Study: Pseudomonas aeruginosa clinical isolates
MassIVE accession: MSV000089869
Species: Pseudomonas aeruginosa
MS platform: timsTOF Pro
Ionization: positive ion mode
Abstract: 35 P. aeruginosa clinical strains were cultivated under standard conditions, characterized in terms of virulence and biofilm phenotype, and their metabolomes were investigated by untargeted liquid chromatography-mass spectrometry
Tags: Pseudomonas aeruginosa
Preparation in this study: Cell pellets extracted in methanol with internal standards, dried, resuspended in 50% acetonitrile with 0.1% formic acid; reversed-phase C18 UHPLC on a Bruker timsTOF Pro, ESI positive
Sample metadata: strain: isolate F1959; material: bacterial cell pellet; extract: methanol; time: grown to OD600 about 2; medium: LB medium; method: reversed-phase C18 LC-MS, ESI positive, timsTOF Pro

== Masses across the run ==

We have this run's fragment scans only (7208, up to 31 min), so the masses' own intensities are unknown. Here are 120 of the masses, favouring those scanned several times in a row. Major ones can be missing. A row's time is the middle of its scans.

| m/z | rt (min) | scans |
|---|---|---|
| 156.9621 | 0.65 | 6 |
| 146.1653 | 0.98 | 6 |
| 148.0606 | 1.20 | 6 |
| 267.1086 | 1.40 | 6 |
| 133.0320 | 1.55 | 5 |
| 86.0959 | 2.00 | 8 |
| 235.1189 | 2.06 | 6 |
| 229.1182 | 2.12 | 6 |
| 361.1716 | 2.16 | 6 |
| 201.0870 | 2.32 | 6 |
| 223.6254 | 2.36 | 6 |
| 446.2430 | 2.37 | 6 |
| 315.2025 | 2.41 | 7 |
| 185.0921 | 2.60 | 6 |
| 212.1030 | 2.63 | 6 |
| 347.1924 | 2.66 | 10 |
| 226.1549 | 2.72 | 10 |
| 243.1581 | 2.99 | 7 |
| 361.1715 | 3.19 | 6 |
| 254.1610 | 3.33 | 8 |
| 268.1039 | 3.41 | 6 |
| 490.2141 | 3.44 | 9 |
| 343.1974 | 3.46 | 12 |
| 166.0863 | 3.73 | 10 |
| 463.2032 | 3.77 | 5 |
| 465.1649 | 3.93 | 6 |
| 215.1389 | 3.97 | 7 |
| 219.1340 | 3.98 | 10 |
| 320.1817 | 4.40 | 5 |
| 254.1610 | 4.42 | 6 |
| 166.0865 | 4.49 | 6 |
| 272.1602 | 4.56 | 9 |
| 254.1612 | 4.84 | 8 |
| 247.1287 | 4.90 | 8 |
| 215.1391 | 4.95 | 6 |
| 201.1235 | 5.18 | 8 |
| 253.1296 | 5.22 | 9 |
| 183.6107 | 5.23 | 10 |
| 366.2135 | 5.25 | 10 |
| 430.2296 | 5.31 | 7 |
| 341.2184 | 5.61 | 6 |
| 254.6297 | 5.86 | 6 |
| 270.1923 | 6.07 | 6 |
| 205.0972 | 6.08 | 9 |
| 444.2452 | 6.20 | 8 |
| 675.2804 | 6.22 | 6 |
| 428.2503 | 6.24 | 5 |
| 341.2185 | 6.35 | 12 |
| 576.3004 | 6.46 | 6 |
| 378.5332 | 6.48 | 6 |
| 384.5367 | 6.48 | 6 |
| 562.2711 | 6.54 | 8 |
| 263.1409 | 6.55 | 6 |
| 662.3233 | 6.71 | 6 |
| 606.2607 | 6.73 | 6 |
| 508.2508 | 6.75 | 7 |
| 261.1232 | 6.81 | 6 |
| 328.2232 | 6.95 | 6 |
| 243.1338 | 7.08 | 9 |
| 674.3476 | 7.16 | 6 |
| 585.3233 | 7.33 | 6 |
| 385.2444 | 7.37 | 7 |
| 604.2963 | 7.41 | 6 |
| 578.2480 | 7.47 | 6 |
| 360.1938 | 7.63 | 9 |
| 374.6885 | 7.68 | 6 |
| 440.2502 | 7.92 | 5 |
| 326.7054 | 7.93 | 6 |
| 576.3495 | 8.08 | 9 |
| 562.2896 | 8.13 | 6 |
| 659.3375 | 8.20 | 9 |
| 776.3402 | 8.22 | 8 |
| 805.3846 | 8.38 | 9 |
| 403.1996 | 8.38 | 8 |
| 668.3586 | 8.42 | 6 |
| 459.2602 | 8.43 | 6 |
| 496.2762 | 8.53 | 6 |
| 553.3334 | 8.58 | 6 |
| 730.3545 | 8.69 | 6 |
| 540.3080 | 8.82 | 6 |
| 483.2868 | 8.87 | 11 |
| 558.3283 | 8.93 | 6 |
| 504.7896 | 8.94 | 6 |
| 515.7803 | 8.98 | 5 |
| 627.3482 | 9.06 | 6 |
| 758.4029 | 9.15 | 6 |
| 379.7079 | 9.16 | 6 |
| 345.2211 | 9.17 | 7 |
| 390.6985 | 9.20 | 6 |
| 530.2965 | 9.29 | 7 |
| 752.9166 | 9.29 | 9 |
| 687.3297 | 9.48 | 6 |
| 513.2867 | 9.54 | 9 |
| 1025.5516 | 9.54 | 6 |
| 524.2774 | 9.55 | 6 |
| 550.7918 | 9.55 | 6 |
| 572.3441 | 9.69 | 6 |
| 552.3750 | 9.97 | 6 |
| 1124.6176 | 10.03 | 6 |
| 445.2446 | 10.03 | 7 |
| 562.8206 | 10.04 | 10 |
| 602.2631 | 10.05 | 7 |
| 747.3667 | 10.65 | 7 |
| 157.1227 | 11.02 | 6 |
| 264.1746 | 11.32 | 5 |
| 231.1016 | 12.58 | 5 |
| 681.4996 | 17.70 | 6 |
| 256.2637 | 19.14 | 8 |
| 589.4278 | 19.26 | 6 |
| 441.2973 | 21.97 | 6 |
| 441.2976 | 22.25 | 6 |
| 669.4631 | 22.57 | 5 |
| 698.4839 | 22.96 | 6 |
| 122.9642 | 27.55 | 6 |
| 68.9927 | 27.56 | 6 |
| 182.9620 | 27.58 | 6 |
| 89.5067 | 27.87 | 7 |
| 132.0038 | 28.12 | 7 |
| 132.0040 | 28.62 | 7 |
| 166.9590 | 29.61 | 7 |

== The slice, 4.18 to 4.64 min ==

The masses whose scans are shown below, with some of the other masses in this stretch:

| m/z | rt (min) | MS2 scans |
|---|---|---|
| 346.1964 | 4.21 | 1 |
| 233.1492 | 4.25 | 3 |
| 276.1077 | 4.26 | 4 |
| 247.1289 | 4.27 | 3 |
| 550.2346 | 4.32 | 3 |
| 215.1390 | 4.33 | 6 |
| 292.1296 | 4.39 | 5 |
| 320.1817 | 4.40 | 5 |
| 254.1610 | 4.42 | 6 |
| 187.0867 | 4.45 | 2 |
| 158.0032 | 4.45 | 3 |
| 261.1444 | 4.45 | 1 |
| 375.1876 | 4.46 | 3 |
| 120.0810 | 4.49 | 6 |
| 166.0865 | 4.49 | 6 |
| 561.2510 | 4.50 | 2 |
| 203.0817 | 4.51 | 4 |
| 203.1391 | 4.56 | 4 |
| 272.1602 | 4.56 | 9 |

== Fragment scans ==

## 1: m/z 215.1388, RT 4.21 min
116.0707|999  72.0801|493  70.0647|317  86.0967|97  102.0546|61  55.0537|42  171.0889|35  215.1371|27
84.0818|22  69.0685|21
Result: Putatively Valylproline (C10H18N2O3, [M+H]+): CC(C)C(N)C(=O)N1CCCC1C(=O)O. Compound class: Carboxylic acids and derivatives.
Annotated peaks: 55.0537 C4H7+ (loss of C6H12N2O3) | 70.0647 C4H8N+ pyrrolinium (proline/pyrrolidine immonium) | 72.0801 C4H10N+ valine immonium | 84.0818 C5H10N+ (loss of C5H9NO3) | 86.0967 C5H12N+ (loss of C5H7NO3) | 116.0707 C5H10NO2+ (piece *N1CCCC1C(=O)O) | 215.1371 C10H19N2O3+ (precursor)

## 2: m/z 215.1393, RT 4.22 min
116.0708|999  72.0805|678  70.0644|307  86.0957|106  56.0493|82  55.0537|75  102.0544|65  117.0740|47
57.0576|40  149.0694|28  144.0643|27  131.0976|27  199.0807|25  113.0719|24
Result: [M+H]+ of C10H18N2O3. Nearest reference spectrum Valylproline, CC(C)C(N)C(=O)N1CCCC1C(=O)O; the fit is partial, so an isomer is as likely. (Organic acids and derivatives > Carboxylic acids and derivatives).
Annotated peaks: 55.0537 C4H7+ (loss of C6H12N2O3) | 70.0644 C4H8N+ (loss of C6H11NO3) | 72.0805 C4H10N+ (loss of C6H9NO3) | 86.0957 C5H12N+ (loss of C5H7NO3) | 116.0708 C5H10NO2+ (loss of C5H9NO)

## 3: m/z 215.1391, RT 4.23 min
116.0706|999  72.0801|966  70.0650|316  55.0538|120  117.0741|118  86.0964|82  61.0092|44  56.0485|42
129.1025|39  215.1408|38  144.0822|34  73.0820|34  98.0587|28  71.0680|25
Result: Level 2: Valylproline | C10H18N2O3 | [M+H]+ | CC(C)C(N)C(=O)N1CCCC1C(=O)O No standard was run, so an isomer is possible. Belongs to Organic acids and derivatives > Carboxylic acids and derivatives.
Annotated peaks: 55.0538 C4H7+ (loss of C6H12N2O3) | 70.0650 C4H8N+ pyrrolinium (proline/pyrrolidine immonium) | 72.0801 C4H10N+ valine immonium | 86.0964 C5H12N+ (loss of C5H7NO3) | 116.0706 C5H10NO2+ (piece *N1CCCC1C(=O)O) | 129.1025 C6H13N2O+ (loss of C4H6O2) | 215.1408 C10H19N2O3+ (precursor)

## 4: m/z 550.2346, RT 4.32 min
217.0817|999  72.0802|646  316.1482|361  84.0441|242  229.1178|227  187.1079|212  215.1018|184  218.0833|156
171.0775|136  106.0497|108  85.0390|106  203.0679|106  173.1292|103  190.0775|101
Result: Ion C21H36N5O12+, likely [M+H]+ of C21H35N5O12; structure open. (p = 0.94). Class: Carboxylic acids and derivatives.
Annotated peaks: 72.0802 C4H10N+ | 84.0441 C4H6NO+ | 85.0390 C3H5N2O+ | 106.0497 C3H8NO3+ | 171.0775 C7H11N2O3+ | 173.1292 C8H17N2O2+ | 187.1079 C8H15N2O3+ | 190.0775 C15H10+• | 217.0817 C8H13N2O5+ | 229.1178 C10H17N2O4+
Ranked candidates for C21H35N5O12 [M+H]+: 0.13 CC(C)C(NC(=O)C(CC(=O)O)NC(=O)C(N)C(C)O)C(=O)NC(CCC(=O)O)C(=O)NC(CO)C(=O)O (in silico) | 0.87 not listed

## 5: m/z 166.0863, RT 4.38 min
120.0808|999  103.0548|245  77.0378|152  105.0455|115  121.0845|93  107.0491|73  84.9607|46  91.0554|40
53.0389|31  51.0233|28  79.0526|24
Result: C9H11NO2, seen as [M+H]+. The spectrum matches Phenylalanine, NC(Cc1ccccc1)C(=O)O (MSI level 2). Class: Organic acids and derivatives > Carboxylic acids and derivatives.
Annotated peaks: 77.0378 C6H5+ phenyl | 103.0548 C8H7+ (loss of CH5NO2) | 107.0491 C7H7O+ (loss of C2H5NO) | 120.0808 C8H10N+ phenylalanine immonium

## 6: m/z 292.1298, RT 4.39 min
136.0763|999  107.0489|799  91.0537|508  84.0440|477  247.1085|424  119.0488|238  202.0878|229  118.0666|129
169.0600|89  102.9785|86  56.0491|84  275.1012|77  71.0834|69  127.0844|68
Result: Ion C14H18N3O4+, likely [M+H]+ of C14H17N3O4; structure open. (p = 0.79). Class: Carboxylic acids and derivatives.
Annotated peaks: 56.0491 C3H6N+ | 84.0440 C4H6NO+ | 91.0537 C7H7+ | 107.0489 C7H7O+ (loss of C7H11N3O3) | 119.0488 C8H7O+ (loss of C6H11N3O3) | 136.0763 C8H10NO+ (loss of C6H8N2O3) | 169.0600 C7H9N2O3+ (loss of C7H9NO) | 247.1085 C13H15N2O3+ (loss of CH3NO)

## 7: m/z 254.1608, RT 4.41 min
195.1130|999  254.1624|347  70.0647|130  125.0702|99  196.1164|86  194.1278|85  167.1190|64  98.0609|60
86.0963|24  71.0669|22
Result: Tentatively Verpacamide A, NC(N)=NCCCC1NC(=O)C2CCCN2C1=O or a related isomer (C11H19N5O2, [M+H]+). (p = 0.58). Class: Carboxylic acids and derivatives.
Annotated peaks: 70.0647 C4H8N+ (loss of C7H12N4O2) | 98.0609 C5H8NO+ (loss of C6H12N4O) | 125.0702 C6H9N2O+ (loss of C5H11N3O) | 167.1190 C9H15N2O+ (loss of C2H5N3O) | 195.1130 C10H15N2O2+ (loss of CH5N3) | 254.1624 C11H20N5O2+ (precursor)

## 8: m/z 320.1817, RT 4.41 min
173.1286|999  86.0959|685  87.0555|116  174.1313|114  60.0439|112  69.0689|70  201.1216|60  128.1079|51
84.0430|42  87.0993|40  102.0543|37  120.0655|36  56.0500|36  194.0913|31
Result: Ion C13H26N3O6+, likely [M+H]+ of C13H25N3O6; structure open. (p = 0.97). Class: Polypeptides.
Annotated peaks: 60.0439 C2H6NO+ | 86.0959 C5H12N+ | 87.0555 C3H7N2O+ | 128.1079 C7H14NO+ (loss of C6H12N2O5) | 173.1286 C8H17N2O2+ (loss of C5H9NO4)

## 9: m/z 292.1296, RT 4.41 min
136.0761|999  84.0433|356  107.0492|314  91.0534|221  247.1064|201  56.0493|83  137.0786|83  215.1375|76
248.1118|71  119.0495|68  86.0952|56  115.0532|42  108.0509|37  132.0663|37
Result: Ion C14H18N3O4+, likely [M+H]+ of C14H17N3O4; structure open. A better scan would help confirm this. (p = 0.76).
Annotated peaks: 56.0493 C3H6N+ | 91.0534 C7H7+ | 107.0492 C7H7O+ (loss of C7H11N3O3) | 119.0495 C8H7O+ (loss of C6H11N3O3) | 136.0761 C8H10NO+ (loss of C6H8N2O3)

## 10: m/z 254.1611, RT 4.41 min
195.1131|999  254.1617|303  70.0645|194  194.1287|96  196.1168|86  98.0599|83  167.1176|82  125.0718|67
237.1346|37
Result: Tentatively Verpacamide A, NC(N)=NCCCC1NC(=O)C2CCCN2C1=O or a related isomer (C11H19N5O2, [M+H]+). (p = 0.59). Class: Carboxylic acids and derivatives.
Annotated peaks: 70.0645 C4H8N+ (loss of C7H12N4O2) | 98.0599 C5H8NO+ (loss of C6H12N4O) | 125.0718 C6H9N2O+ (loss of C5H11N3O) | 167.1176 C9H15N2O+ (loss of C2H5N3O) | 194.1287 C10H16N3O+ (loss of CH4N2O) | 195.1131 C10H15N2O2+ (loss of CH5N3) | 254.1617 C11H20N5O2+ (precursor)

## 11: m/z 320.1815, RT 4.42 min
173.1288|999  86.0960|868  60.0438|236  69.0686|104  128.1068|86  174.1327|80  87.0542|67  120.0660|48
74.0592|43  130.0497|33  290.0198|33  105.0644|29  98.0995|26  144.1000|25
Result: Ion C13H26N3O6+, likely [M+H]+ of C13H25N3O6; structure open. (p = 0.97). Class: Polypeptides.
Annotated peaks: 60.0438 C2H6NO+ | 74.0592 C3H8NO+ | 86.0960 C5H12N+ | 120.0660 C4H10NO3+ | 128.1068 C7H14NO+ (loss of C6H12N2O5) | 173.1288 C8H17N2O2+ (loss of C5H9NO4)

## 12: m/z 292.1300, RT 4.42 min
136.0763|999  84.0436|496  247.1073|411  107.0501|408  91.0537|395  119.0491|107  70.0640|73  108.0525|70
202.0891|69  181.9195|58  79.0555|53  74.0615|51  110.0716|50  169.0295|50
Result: The ion is C14H18N3O4+. (p = 1.00). Class: Carboxylic acids and derivatives.
Annotated peaks: 84.0436 C4H6NO+ | 91.0537 C7H7+ | 107.0501 C7H7O+ (loss of C7H11N3O3) | 110.0716 C5H8N3+ (loss of C9H10O4) | 119.0491 C8H7O+ (loss of C6H11N3O3) | 136.0763 C8H10NO+ (loss of C6H8N2O3) | 247.1073 C13H15N2O3+ (loss of CH3NO)
Ranked candidates for C14H17N3O4 [M+H]+: 0.12 NC(=O)CCC1NC(=O)C(Cc2ccc(O)cc2)NC1=O (in silico) | 0.88 not listed

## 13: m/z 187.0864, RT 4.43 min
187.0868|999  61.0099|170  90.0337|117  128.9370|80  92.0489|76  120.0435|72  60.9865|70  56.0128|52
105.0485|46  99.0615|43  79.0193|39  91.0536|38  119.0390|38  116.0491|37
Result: Ion C11H11N2O+, likely [M+H]+ of C11H10N2O; structure open.

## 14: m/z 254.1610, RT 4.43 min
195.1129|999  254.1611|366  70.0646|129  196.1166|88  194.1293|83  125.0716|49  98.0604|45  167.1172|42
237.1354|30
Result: Tentatively Verpacamide A, NC(N)=NCCCC1NC(=O)C2CCCN2C1=O or a related isomer (C11H19N5O2, [M+H]+). (p = 0.60). Class: Carboxylic acids and derivatives.
Annotated peaks: 70.0646 C4H8N+ (loss of C7H12N4O2) | 98.0604 C5H8NO+ (loss of C6H12N4O) | 125.0716 C6H9N2O+ (loss of C5H11N3O) | 167.1172 C9H15N2O+ (loss of C2H5N3O) | 194.1293 C10H16N3O+ (loss of CH4N2O) | 195.1129 C10H15N2O2+ (loss of CH5N3) | 254.1611 C11H20N5O2+ (precursor)

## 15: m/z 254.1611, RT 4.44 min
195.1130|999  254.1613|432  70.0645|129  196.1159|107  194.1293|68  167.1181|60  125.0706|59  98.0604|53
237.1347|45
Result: Tentatively Verpacamide A, NC(N)=NCCCC1NC(=O)C2CCCN2C1=O or a related isomer (C11H19N5O2, [M+H]+). (p = 0.60). Class: Carboxylic acids and derivatives.
Annotated peaks: 70.0645 C4H8N+ (loss of C7H12N4O2) | 98.0604 C5H8NO+ (loss of C6H12N4O) | 125.0706 C6H9N2O+ (loss of C5H11N3O) | 167.1181 C9H15N2O+ (loss of C2H5N3O) | 194.1293 C10H16N3O+ (loss of CH4N2O) | 195.1130 C10H15N2O2+ (loss of CH5N3) | 237.1347 C11H17N4O2+ (loss of NH3) | 254.1613 C11H20N5O2+ (precursor)

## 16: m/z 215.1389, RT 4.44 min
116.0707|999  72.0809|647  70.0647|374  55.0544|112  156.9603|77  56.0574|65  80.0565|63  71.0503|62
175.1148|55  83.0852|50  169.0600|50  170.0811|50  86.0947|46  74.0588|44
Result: [M+H]+ of C10H18N2O3; probably Valylproline, CC(C)C(N)C(=O)N1CCCC1C(=O)O or a near isomer. (p = 0.74). Class: Carboxylic acids and derivatives.
Annotated peaks: 55.0544 C4H7+ (loss of C6H12N2O3) | 70.0647 C4H8N+ (loss of C6H11NO3) | 72.0809 C4H10N+ (loss of C6H9NO3) | 83.0852 C6H11+ (loss of C4H8N2O3) | 116.0707 C5H10NO2+ (loss of C5H9NO) | 170.0811 C8H12NO3+ (loss of C2H7N)

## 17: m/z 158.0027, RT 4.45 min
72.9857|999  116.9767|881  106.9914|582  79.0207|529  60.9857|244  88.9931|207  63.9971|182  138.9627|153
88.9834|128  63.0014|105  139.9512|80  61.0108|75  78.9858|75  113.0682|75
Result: Reads as inorganic or metal-containing ion. (p = 0.80)

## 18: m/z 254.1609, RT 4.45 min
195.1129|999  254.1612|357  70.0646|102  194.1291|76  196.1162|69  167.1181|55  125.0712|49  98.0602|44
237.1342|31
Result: Tentatively Verpacamide A, NC(N)=NCCCC1NC(=O)C2CCCN2C1=O or a related isomer (C11H19N5O2, [M+H]+). (p = 0.60). Class: Carboxylic acids and derivatives.
Annotated peaks: 70.0646 C4H8N+ (loss of C7H12N4O2) | 98.0602 C5H8NO+ (loss of C6H12N4O) | 125.0712 C6H9N2O+ (loss of C5H11N3O) | 167.1181 C9H15N2O+ (loss of C2H5N3O) | 194.1291 C10H16N3O+ (loss of CH4N2O) | 195.1129 C10H15N2O2+ (loss of CH5N3) | 254.1612 C11H20N5O2+ (precursor)

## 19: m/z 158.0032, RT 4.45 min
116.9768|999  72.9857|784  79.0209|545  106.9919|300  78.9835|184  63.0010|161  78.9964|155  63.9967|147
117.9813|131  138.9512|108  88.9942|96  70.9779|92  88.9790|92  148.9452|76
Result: Reads as inorganic or metal-containing ion. (p = 0.80)

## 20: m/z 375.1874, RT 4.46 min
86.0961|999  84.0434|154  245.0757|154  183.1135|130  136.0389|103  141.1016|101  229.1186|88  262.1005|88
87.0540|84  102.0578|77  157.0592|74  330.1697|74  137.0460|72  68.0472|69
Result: Tentative composition C15H27N4O7+. (p = 0.68).
Annotated peaks: 86.0961 C5H12N+ | 136.0389 C7H6NO2+ | 137.0460 C5H5N4O+ | 141.1016 C7H13N2O+ | 183.1135 C9H15N2O2+ (loss of C6H12N2O5) | 229.1186 C10H17N2O4+ (loss of C5H10N2O3)
Ranked candidates for C15H26N4O7 [M+H]+: 0.14 Ile-Asn-Glu, CCC(C)C(N)C(=O)NC(CC(N)=O)C(=O)NC(CCC(=O)O)C(=O)O | 0.10 Asn-Ile-Glu, CCC(C)C(NC(=O)C(N)CC(N)=O)C(=O)NC(CCC(=O)O)C(=O)O | 0.06 Leu-Asp-Gln, CC(C)CC(N)C(=O)NC(CC(=O)O)C(=O)NC(CCC(N)=O)C(=O)O | 0.05 Leu-Asn-Glu, CC(C)CC(N)C(=O)NC(CC(N)=O)C(=O)NC(CCC(=O)O)C(=O)O | 0.65 not listed

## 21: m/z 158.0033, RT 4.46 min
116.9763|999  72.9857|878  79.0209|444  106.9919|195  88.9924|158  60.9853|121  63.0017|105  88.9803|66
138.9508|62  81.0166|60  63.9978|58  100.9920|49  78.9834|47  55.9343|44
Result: Reads as inorganic or metal-containing ion. (p = 0.80)

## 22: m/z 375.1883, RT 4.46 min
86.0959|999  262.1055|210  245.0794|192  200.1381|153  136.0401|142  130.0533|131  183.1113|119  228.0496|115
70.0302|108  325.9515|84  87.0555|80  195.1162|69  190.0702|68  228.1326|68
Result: Ion C15H27N4O7+, likely [M+H]+ of C15H26N4O7; structure open. (p = 0.93). Class: Polypeptides.
Annotated peaks: 86.0959 C5H12N+ | 87.0555 C3H7N2O+ | 130.0533 C8H6N2+• | 136.0401 C7H6NO2+ | 228.0496 C9H10NO6+ (loss of C6H17N3O) | 245.0794 C12H11N3O3+•
Ranked candidates for C15H26N4O7 [M+H]+: 0.27 Leu-Asn-Glu, CC(C)CC(N)C(=O)NC(CC(N)=O)C(=O)NC(CCC(=O)O)C(=O)O | 0.06 Ile-Asn-Glu, CCC(C)C(N)C(=O)NC(CC(N)=O)C(=O)NC(CCC(=O)O)C(=O)O | 0.67 not listed

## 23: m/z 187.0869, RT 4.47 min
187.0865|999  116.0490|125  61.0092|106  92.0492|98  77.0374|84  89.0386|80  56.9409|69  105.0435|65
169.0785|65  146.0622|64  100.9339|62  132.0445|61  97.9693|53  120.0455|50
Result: Tentative composition C11H11N2O+.

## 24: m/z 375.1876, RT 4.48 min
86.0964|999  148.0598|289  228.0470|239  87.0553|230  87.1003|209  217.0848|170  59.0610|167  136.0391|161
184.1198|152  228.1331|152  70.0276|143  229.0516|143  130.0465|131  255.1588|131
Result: Ion C15H27N4O7+, likely [M+H]+ of C15H26N4O7; structure open. (p = 0.93). Class: Polypeptides. A better scan would help confirm this.
Annotated peaks: 59.0610 C2H7N2+ | 86.0964 C5H12N+ | 87.0553 C3H7N2O+ | 136.0391 C7H6NO2+ | 148.0598 C5H10NO4+
Ranked candidates for C15H26N4O7 [M+H]+: 0.24 Leu-Asn-Glu, CC(C)CC(N)C(=O)NC(CC(N)=O)C(=O)NC(CCC(=O)O)C(=O)O | 0.05 Ile-Asn-Glu, CCC(C)C(N)C(=O)NC(CC(N)=O)C(=O)NC(CCC(=O)O)C(=O)O | 0.71 not listed

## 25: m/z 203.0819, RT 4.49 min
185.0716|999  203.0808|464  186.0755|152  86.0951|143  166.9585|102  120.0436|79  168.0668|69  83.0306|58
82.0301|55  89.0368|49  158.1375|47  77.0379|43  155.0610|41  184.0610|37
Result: Tentatively Vasicinone, O=c1c2ccccc2nc2n1CCC2O (C11H10N2O2, [M+H]+). (p = 0.61).
Annotated peaks: 77.0379 C6H5+ (loss of C5H6N2O2) | 120.0436 C7H6NO+ (loss of C4H5NO) | 155.0610 C10H7N2+ (loss of CH4O2) | 185.0716 C11H9N2O+ (loss of H2O) | 203.0808 C11H11N2O2+ (precursor)
Ranked candidates for C11H10N2O2 [M+H]+: 0.61 Vasicinone, O=c1c2ccccc2nc2n1CCC2O | 0.39 not listed

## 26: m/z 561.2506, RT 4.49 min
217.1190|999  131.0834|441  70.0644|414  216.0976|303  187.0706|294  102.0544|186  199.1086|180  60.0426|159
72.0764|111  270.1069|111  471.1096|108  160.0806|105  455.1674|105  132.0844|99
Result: Ion C22H37N6O11+, likely [M+H]+ of C22H36N6O11; structure open. A better scan would help confirm this. (p = 0.76).
Annotated peaks: 70.0644 C4H8N+ | 102.0544 C4H8NO2+ | 187.0706 C7H11N2O4+ | 199.1086 C9H15N2O3+ | 216.0976 C8H14N3O4+ | 455.1674 C20H27N2O10+ (loss of C2H10N4O)

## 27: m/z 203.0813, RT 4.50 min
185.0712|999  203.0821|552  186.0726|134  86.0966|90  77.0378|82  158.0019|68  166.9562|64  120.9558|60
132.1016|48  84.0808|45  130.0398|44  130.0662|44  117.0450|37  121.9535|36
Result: Tentatively Vasicinone, O=c1c2ccccc2nc2n1CCC2O (C11H10N2O2, [M+H]+). (p = 0.57).
Annotated peaks: 77.0378 C6H5+ (loss of C5H6N2O2) | 130.0662 C9H8N+ (loss of C2H3NO2) | 185.0712 C11H9N2O+ (loss of H2O) | 203.0821 C11H11N2O2+ (precursor)
Ranked candidates for C11H10N2O2 [M+H]+: 0.57 Vasicinone, O=c1c2ccccc2nc2n1CCC2O | 0.43 not listed

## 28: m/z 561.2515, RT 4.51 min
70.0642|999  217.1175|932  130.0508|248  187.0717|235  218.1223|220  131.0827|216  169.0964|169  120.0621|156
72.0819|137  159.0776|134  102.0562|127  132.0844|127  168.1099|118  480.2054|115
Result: Tentative composition C22H37N6O11+. (p = 0.58).
Annotated peaks: 70.0642 C4H8N+ | 130.0508 C5H8NO3+ | 169.0964 C8H13N2O2+ | 187.0717 C7H11N2O4+ | 480.2054 C18H32N4O11+•
Ranked candidates for C22H36N6O11 [M+H]+: 0.21 CC(NC(=O)C(C)NC(=O)C(CO)NC(=O)C1CCCN1C(=O)C(N)CO)C(=O)NC(CCC(=O)O)C(=O)O | 0.08 CC(NC(=O)C(CCC(=O)O)NC(=O)CN)C(=O)N1CCCC1C(=O)NC(C(=O)NC(CO)C(=O)O)C(C)O | 0.05 CC(O)C(NC(=O)C1CCCN1C(=O)C(CCC(N)=O)NC(=O)C(CO)NC(=O)CCC(N)C(=O)O)C(=O)O (in silico) | 0.66 not listed

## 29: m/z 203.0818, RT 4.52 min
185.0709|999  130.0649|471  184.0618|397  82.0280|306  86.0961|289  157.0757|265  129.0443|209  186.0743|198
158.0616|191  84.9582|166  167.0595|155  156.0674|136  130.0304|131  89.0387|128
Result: Tentatively Vasicinone, O=c1c2ccccc2nc2n1CCC2O (C11H10N2O2, [M+H]+). (p = 0.61). Class: Diazanaphthalenes.
Annotated peaks: 82.0280 C4H4NO+ (loss of C7H7NO) | 89.0387 C7H5+ (loss of C4H6N2O2) | 129.0443 C8H5N2+ (loss of C3H6O2) | 130.0649 C9H8N+ (loss of C2H3NO2) | 156.0674 C10H8N2+• | 157.0757 C10H9N2+ (loss of CH2O2) | 167.0595 C11H7N2+ (loss of 2 H2O) | 185.0709 C11H9N2O+ (loss of H2O)
Ranked candidates for C11H10N2O2 [M+H]+: 0.61 Vasicinone, O=c1c2ccccc2nc2n1CCC2O | 0.39 not listed

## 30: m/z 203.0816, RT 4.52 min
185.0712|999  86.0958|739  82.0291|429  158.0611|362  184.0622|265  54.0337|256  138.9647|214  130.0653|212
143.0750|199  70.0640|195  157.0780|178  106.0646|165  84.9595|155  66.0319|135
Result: Tentatively Vasicinone, O=c1c2ccccc2nc2n1CCC2O (C11H10N2O2, [M+H]+).

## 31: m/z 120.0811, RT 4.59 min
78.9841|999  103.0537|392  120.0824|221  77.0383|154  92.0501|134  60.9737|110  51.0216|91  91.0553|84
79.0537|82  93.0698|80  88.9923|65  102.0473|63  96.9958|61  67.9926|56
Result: The ion is C8H10N+. Possibly formed in the source. Much of the strong signal is not assigned to this ion.

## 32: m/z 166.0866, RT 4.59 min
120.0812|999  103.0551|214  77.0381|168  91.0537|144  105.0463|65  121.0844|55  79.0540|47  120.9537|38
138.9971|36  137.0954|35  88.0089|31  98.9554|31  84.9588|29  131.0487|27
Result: C9H11NO2, seen as [M+H]+; assigned to Phenylalanine, NC(Cc1ccccc1)C(=O)O. (p = 0.91). Class: Carboxylic acids and derivatives.
Annotated peaks: 77.0381 C6H5+ phenyl | 79.0540 C6H7+ (piece *c1ccccc1) | 91.0537 C7H7+ benzyl/tropylium | 103.0551 C8H7+ (loss of CH5NO2) | 120.0812 C8H10N+ phenylalanine immonium
Ranked candidates for C9H11NO2 [M+H]+: 0.91 Phenylalanine, NC(Cc1ccccc1)C(=O)O | 0.09 not listed

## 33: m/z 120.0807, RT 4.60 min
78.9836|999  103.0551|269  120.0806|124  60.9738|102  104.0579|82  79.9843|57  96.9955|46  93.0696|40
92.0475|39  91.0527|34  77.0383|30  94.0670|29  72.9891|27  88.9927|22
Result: The ion is C8H10N+. A better scan would help confirm this. Much of the strong signal is not assigned to this ion.

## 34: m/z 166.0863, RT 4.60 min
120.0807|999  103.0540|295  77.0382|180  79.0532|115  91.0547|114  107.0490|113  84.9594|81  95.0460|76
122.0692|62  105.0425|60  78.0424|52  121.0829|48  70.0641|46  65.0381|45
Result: Ion C9H12NO2+, likely [M+H]+ of C9H11NO2; structure open. (p = 0.93).
Annotated peaks: 65.0381 C5H5+ (loss of C4H7NO2) | 77.0382 C6H5+ (loss of C3H7NO2) | 91.0547 C7H7+ (loss of C2H5NO2) | 103.0540 C8H7+ (loss of CH5NO2) | 107.0490 C7H7O+ (loss of C2H5NO) | 120.0807 C8H10N+ (loss of CH2O2)
Ranked candidates for C9H11NO2 [M+H]+: 0.34 Phenylalanine, NC(Cc1ccccc1)C(=O)O | 0.04 3-amino-2-phenylpropanoic acid, NCC(C(=O)O)c1ccccc1 | 0.62 not listed

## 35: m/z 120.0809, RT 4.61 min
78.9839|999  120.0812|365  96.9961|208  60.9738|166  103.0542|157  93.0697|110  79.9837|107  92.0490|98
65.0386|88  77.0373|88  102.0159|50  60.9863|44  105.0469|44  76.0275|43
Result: The ion is C8H10N+. A better scan would help confirm this. Much of the strong signal is not assigned to this ion.

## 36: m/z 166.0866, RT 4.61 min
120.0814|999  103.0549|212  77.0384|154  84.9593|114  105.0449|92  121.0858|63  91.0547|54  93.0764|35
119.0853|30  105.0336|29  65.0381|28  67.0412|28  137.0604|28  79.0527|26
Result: C9H11NO2, seen as [M+H]+; assigned to Phenylalanine, NC(Cc1ccccc1)C(=O)O. (p = 0.91). Class: Carboxylic acids and derivatives.
Annotated peaks: 77.0384 C6H5+ phenyl | 91.0547 C7H7+ benzyl/tropylium | 103.0549 C8H7+ (loss of CH5NO2) | 120.0814 C8H10N+ phenylalanine immonium
Ranked candidates for C9H11NO2 [M+H]+: 0.91 Phenylalanine, NC(Cc1ccccc1)C(=O)O | 0.09 not listed

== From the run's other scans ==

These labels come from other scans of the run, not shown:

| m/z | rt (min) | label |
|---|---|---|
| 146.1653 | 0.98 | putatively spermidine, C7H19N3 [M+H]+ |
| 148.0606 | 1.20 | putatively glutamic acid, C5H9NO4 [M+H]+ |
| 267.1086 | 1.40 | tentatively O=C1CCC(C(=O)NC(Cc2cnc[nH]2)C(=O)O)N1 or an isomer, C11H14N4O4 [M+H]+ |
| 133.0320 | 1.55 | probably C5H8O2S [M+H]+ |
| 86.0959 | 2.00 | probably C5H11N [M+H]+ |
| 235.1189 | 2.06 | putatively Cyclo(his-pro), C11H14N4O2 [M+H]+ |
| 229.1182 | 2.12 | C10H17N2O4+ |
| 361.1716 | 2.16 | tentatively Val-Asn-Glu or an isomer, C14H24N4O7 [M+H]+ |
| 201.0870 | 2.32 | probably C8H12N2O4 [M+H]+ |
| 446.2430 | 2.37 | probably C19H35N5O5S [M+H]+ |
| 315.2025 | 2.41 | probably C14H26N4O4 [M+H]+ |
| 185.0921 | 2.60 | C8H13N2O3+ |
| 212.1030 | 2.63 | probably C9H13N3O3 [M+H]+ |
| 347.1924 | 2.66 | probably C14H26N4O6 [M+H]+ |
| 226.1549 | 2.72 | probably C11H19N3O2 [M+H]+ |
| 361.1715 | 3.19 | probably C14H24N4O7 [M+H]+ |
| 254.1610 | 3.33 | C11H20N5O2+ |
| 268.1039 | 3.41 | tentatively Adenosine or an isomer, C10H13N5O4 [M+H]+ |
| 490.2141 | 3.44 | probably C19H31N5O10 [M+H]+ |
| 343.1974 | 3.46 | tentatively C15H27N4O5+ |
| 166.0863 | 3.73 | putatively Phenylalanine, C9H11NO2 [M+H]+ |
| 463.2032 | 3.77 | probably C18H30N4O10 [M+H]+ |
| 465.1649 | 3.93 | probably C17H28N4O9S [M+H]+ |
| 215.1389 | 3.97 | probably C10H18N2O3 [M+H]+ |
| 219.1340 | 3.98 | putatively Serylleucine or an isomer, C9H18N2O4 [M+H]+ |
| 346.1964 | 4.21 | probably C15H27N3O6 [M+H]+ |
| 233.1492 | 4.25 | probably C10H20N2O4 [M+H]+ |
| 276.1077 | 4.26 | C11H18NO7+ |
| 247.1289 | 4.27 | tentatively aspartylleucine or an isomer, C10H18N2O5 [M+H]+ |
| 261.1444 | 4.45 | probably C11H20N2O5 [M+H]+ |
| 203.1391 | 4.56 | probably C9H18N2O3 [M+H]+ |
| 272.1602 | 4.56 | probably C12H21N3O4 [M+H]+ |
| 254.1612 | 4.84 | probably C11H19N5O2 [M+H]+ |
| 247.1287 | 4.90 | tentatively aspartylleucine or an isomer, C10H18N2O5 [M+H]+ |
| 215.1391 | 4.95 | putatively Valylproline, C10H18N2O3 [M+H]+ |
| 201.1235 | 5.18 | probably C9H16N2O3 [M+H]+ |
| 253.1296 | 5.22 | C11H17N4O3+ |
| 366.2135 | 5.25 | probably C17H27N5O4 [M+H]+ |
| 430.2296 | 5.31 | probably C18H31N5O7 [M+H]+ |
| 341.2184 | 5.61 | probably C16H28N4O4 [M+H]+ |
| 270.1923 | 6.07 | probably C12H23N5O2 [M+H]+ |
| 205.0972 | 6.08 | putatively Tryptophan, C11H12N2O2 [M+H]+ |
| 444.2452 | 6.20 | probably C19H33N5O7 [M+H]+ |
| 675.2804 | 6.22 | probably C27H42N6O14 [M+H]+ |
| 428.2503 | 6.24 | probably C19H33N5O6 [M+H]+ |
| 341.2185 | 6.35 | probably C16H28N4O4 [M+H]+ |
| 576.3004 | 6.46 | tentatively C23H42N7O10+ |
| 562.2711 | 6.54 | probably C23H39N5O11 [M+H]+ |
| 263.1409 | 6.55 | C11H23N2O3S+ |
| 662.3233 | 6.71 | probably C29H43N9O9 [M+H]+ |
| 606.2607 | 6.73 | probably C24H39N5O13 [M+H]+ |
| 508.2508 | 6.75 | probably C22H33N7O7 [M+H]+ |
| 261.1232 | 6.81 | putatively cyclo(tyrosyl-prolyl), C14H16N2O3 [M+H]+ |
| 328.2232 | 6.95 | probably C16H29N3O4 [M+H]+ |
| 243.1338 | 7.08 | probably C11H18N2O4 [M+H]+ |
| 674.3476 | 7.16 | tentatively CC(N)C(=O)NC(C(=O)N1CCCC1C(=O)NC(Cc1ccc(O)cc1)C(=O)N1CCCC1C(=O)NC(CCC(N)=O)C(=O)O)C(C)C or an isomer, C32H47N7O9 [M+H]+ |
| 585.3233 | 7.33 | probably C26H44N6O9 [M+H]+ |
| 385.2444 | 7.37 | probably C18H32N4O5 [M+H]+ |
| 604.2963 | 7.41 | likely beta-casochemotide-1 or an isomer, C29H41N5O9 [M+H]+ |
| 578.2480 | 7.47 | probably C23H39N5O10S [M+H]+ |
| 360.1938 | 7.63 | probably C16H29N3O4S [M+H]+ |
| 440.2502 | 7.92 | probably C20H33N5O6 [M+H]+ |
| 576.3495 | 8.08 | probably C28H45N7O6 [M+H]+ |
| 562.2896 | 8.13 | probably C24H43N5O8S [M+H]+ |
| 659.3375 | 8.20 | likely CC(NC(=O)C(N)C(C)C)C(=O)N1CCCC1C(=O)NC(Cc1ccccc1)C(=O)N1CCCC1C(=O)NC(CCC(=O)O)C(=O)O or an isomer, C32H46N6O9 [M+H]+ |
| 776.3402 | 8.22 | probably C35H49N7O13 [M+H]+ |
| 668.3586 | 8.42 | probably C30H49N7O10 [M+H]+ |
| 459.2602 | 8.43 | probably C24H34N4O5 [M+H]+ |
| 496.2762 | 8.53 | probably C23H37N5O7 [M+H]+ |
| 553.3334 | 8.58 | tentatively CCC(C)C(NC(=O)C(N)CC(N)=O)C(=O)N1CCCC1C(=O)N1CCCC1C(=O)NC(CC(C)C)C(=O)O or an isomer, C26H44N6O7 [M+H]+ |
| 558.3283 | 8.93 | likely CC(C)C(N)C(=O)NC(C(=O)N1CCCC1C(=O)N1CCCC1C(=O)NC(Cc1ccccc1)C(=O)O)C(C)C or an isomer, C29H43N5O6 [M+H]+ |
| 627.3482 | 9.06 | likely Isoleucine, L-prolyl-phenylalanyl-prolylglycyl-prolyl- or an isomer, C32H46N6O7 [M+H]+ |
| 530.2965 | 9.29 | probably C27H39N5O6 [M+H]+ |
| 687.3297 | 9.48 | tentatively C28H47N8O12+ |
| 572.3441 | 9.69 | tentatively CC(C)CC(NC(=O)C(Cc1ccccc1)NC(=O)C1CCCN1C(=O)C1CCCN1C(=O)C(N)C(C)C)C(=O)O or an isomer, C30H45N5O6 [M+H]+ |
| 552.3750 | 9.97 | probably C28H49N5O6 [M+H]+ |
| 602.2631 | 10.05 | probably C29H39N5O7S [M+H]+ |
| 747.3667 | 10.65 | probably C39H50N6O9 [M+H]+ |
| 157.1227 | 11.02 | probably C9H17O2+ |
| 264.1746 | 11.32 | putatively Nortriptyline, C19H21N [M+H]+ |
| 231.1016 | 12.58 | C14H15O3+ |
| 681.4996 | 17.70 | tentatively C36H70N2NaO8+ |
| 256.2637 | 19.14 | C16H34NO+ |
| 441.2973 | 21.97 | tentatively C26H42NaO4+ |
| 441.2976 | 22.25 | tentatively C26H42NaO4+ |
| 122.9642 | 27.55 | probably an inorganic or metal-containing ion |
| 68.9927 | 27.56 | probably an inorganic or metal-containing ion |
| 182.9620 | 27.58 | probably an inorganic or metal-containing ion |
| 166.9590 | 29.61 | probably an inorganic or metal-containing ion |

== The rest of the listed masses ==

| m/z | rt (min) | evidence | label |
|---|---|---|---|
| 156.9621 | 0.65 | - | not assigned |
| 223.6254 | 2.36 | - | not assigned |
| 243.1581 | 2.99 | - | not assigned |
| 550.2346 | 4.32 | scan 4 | probably C21H35N5O12 [M+H]+ |
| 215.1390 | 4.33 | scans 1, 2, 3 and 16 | putatively Valylproline, C10H18N2O3 [M+H]+ |
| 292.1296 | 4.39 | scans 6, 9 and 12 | probably C14H17N3O4 [M+H]+ |
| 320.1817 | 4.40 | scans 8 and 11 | probably C13H25N3O6 [M+H]+ |
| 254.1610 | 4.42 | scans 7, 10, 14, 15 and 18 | tentatively Verpacamide A or an isomer, C11H19N5O2 [M+H]+ |
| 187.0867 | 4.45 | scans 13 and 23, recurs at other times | probably C11H10N2O [M+H]+ (perhaps background, or a peak's tail) |
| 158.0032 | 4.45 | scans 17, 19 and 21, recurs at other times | probably an inorganic or metal-containing ion (perhaps background, or a peak's tail) |
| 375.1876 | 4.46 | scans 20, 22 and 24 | probably C15H26N4O7 [M+H]+ |
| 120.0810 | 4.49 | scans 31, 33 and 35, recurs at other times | probably C8H10N+ (the spectrum may be mixed) (perhaps background, or a peak's tail) |
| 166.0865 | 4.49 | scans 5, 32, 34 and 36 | putatively Phenylalanine, C9H11NO2 [M+H]+ |
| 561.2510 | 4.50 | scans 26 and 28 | probably C22H36N6O11 [M+H]+ |
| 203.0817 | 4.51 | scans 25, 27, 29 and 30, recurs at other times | tentatively Vasicinone, C11H10N2O2 [M+H]+ (perhaps background, or a peak's tail) |
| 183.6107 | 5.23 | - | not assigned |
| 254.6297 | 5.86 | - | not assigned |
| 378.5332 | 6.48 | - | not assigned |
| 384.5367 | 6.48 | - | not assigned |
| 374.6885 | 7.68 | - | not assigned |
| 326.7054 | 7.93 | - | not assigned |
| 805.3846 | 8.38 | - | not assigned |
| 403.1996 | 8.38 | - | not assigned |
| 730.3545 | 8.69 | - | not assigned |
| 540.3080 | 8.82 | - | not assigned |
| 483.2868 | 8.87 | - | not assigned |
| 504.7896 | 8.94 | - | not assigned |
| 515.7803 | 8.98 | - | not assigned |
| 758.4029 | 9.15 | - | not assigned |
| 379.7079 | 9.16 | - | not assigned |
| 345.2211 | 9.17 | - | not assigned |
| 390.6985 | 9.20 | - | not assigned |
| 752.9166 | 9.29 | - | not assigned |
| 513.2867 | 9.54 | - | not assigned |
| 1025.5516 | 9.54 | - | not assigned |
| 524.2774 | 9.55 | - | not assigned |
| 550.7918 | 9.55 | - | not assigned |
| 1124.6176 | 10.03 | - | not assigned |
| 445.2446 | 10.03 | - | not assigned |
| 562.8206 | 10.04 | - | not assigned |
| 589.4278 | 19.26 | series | probably an ethoxylated polymer, one of a series with steps of C2H4O |
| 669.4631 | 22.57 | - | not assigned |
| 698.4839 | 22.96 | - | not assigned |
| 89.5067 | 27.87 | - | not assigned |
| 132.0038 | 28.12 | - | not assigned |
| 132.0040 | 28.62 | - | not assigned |